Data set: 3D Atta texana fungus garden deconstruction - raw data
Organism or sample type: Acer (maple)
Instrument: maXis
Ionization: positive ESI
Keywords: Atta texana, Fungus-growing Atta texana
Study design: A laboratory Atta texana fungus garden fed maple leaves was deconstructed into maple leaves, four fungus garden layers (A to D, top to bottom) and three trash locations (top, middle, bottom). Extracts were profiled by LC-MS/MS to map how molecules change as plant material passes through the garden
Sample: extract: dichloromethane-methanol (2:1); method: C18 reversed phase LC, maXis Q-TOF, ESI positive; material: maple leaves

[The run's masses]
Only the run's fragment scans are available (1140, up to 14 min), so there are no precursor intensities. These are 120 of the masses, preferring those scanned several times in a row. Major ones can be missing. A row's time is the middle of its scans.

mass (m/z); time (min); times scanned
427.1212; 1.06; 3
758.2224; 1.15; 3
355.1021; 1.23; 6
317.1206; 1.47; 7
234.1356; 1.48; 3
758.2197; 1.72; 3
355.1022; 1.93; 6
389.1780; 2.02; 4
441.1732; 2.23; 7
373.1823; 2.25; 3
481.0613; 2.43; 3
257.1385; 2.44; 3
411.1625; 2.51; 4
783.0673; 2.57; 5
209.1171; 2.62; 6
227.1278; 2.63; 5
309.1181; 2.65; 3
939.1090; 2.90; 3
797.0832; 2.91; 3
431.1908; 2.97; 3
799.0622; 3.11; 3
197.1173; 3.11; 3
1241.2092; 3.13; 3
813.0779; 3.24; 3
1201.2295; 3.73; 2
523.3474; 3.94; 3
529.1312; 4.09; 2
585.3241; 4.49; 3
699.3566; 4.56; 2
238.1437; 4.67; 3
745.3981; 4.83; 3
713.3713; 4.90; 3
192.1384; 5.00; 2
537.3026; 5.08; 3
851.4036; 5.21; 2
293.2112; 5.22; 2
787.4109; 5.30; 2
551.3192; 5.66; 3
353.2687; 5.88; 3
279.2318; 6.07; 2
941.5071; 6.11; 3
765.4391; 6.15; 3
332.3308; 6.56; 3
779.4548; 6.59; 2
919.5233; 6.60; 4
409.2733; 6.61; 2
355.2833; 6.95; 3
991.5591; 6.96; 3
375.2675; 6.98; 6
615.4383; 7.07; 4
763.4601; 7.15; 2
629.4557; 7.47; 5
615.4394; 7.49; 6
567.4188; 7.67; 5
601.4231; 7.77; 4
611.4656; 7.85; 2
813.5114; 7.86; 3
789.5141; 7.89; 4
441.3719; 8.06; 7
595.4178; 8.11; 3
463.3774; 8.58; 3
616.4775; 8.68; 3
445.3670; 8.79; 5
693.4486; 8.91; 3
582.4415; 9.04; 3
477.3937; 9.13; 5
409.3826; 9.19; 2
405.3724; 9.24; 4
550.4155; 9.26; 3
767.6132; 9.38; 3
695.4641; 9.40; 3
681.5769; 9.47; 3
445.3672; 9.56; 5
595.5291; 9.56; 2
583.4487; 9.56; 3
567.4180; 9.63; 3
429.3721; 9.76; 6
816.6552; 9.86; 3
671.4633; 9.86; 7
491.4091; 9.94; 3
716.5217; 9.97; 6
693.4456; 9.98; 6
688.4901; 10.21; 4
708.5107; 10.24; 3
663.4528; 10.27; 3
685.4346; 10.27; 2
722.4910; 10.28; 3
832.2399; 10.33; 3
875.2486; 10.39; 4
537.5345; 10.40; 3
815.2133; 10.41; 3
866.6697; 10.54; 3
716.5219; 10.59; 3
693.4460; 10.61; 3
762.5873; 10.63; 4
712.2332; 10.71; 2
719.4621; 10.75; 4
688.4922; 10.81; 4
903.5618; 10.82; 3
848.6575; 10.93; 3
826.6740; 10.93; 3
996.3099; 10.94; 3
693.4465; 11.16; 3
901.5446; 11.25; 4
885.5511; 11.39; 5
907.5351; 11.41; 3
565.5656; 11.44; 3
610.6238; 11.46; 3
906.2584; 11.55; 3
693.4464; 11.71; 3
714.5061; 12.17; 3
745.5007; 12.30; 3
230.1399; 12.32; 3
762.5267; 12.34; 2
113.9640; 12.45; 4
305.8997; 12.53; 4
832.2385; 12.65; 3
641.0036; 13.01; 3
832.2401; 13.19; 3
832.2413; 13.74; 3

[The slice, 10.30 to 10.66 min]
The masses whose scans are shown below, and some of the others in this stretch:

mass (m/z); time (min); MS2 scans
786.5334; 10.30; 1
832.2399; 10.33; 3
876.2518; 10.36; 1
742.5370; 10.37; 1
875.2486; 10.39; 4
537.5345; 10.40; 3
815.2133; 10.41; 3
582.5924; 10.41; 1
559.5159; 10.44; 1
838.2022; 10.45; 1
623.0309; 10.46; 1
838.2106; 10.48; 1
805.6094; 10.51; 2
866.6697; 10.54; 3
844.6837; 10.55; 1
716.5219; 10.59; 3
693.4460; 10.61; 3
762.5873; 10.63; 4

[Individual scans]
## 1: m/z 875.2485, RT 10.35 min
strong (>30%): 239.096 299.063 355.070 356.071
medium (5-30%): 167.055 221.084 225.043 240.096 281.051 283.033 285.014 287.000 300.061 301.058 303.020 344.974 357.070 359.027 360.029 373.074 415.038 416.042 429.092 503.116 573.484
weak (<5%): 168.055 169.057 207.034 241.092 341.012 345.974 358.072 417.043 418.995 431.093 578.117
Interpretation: Reads as siloxane background ion. Estimated probability 0.95.

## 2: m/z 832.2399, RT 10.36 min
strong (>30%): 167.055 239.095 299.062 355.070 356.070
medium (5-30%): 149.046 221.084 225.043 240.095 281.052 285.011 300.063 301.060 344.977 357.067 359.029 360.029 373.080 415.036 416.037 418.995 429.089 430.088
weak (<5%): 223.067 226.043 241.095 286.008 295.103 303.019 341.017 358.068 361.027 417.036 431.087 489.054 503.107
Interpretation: Reads as siloxane background ion. Estimated probability 0.95.

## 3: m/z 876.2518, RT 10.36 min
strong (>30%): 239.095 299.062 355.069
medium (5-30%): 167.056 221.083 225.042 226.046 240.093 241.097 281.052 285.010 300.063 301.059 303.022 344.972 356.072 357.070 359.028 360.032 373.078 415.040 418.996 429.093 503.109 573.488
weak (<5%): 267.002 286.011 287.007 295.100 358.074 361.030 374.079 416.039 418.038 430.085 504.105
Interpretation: Reads as siloxane background ion. Estimated probability 0.95.

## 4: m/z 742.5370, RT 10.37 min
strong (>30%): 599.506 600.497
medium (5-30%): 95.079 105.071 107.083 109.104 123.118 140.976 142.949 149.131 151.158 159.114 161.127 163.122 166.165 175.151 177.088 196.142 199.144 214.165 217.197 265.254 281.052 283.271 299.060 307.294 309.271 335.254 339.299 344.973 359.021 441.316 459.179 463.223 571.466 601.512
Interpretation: Fragments with one fitting formula: 123.118 C9H15+, 105.071 C8H9+. No formula scored well. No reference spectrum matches.

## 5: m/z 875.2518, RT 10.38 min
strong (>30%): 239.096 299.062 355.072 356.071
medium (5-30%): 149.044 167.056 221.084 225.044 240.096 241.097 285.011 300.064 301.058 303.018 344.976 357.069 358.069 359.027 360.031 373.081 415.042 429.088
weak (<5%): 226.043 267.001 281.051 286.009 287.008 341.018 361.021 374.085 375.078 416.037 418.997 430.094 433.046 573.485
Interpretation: Reads as siloxane background ion. Estimated probability 0.95.

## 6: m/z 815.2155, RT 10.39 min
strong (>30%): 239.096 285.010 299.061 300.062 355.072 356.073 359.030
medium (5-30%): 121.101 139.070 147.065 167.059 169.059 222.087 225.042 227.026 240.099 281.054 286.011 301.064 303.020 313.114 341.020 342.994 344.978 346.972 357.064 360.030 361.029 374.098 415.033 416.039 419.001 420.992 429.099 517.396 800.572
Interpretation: Fragments with one fitting formula: 121.101 C9H13+. No formula scored well. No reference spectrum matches.

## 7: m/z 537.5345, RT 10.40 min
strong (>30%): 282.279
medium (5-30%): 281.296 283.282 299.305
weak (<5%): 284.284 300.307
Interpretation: [M+H]+ of C34H68N2O2; a weak lead is N-[2-(hexadecanoylamino)ethyl]hexadecanamide, CCCCCCCCCCCCCCCC(=O)NCCNC(=O)CCCCCCCCCCCCCCC or something close to it. Estimated probability 0.68.
Peaks:
m/z 281.296 C18H37N2+
m/z 282.279 C18H36NO+
m/z 299.305 C18H39N2O+

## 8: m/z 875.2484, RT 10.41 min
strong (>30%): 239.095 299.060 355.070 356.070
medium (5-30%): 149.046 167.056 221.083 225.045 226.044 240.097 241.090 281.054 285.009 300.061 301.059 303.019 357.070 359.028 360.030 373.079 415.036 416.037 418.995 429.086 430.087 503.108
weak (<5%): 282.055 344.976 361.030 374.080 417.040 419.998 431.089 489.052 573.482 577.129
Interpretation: Reads as siloxane background ion. Estimated probability 0.95.

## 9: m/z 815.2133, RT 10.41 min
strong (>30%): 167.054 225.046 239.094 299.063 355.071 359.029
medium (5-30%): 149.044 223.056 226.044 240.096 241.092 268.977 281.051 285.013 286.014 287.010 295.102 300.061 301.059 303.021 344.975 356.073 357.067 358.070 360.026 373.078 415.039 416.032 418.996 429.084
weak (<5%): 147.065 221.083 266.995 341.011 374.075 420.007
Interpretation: Reads as siloxane background ion. Estimated probability 0.95.

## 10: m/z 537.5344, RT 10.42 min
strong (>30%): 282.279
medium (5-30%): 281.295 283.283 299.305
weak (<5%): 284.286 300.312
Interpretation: [M+H]+ of C34H68N2O2; a weak lead is N-[2-(hexadecanoylamino)ethyl]hexadecanamide, CCCCCCCCCCCCCCCC(=O)NCCNC(=O)CCCCCCCCCCCCCCC or something close to it. Estimated probability 0.68.
Peaks:
m/z 281.295 C18H37N2+
m/z 282.279 C18H36NO+
m/z 299.305 C18H39N2O+

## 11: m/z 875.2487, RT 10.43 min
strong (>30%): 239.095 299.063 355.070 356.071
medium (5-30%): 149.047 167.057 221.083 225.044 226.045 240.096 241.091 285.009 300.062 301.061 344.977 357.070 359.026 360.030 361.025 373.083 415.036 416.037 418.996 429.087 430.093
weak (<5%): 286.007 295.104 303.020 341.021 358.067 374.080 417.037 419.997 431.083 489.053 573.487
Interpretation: Reads as siloxane background ion. Estimated probability 0.95.

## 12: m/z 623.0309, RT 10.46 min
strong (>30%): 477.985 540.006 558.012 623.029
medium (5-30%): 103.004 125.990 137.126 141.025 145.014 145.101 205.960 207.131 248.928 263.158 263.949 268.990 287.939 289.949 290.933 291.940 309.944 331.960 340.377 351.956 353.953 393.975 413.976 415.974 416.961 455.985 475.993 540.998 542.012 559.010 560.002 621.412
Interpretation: Fragments with one fitting formula: 145.101 C11H13+, 145.014 C5H5O5+. No formula scored well. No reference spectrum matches.

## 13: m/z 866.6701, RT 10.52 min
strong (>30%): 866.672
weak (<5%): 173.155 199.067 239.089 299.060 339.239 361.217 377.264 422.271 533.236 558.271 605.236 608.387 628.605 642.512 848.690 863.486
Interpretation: The ion is C48H93NNaO10+. This ion alone may not settle the call.

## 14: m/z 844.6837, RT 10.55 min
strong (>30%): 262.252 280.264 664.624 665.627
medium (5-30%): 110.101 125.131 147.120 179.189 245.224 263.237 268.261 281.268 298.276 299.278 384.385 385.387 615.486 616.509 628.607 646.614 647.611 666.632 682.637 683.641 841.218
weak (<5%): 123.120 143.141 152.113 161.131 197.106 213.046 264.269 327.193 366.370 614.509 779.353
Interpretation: Ion C48H94NO10+, likely [M+H]+ of C48H93NO10; structure open. Estimated probability 0.92.
Peaks:
m/z 263.237 C18H31O+
m/z 264.269 C18H34N+
m/z 280.264 C18H34NO+
m/z 298.276 C18H36NO2+
m/z 384.385 C24H50NO2+
m/z 615.486 C35H67O8+
m/z 646.614 C42H80NO3+
m/z 647.611 C46H79O+
m/z 664.624 C42H82NO4+
m/z 682.637 C42H84NO5+

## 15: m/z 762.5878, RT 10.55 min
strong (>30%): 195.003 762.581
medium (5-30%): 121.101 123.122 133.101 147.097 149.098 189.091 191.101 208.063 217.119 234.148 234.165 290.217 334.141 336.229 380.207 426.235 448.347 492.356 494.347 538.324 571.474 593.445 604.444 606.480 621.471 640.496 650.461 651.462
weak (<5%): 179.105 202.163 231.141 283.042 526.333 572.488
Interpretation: Fragments with one fitting formula: 133.101 C10H13+, 121.101 C9H13+. No formula scored well. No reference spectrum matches.

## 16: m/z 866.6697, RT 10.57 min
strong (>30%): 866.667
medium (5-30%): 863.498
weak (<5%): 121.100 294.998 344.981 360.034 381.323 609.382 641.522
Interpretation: The ion is C48H93NNaO10+. This ion alone may not settle the call.

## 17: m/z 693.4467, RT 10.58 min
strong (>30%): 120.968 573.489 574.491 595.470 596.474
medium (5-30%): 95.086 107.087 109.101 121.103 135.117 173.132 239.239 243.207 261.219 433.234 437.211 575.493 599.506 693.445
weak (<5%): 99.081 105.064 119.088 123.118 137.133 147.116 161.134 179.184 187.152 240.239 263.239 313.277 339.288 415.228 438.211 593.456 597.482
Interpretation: Ion formula probably C37H67NaO8P+. A better scan would help confirm this.

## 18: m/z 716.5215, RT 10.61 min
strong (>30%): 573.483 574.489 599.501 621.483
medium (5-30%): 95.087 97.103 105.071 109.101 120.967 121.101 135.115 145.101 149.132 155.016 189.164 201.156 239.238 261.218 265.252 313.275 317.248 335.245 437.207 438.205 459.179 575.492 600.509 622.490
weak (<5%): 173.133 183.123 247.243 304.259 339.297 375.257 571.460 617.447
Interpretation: Fragments with one fitting formula: 145.101 C11H13+, 121.101 C9H13+, 109.101 C8H13+. No formula scored well. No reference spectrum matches.

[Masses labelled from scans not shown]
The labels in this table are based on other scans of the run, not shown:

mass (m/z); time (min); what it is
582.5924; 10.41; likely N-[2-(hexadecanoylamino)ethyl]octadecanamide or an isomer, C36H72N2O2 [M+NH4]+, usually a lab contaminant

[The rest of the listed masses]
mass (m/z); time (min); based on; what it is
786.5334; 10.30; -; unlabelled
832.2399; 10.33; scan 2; probably a siloxane background ion
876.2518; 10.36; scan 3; probably a siloxane background ion
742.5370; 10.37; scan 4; unlabelled
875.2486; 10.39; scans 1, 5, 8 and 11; probably a siloxane background ion
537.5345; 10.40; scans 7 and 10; tentatively N-[2-(hexadecanoylamino)ethyl]hexadecanamide or an isomer, C34H68N2O2 [M+H]+, usually a lab contaminant
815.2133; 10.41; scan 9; probably a siloxane background ion
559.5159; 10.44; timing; probably [M+Na]+ of the molecule that gives 537.5345 (tentatively N-[2-(hexadecanoylamino)ethyl]hexadecanamide or an isomer), usually a lab contaminant
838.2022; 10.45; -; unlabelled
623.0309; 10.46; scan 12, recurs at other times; unlabelled (perhaps background, or a peak's tail)
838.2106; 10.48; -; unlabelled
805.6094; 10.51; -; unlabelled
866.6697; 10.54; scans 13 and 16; probably C48H93NNaO10+
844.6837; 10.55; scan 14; probably C48H93NO10 [M+H]+
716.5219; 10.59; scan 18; unlabelled
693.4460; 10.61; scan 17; tentatively C37H67NaO8P+
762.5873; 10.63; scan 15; unlabelled

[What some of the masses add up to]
- At 10.40 min, 2 masses probably come from one molecule, tentatively N-[2-(hexadecanoylamino)ethyl]hexadecanamide or an isomer (C34H68N2O2), usually a lab contaminant: 537.5345 [M+H]+ and 559.5159 [M+Na]+.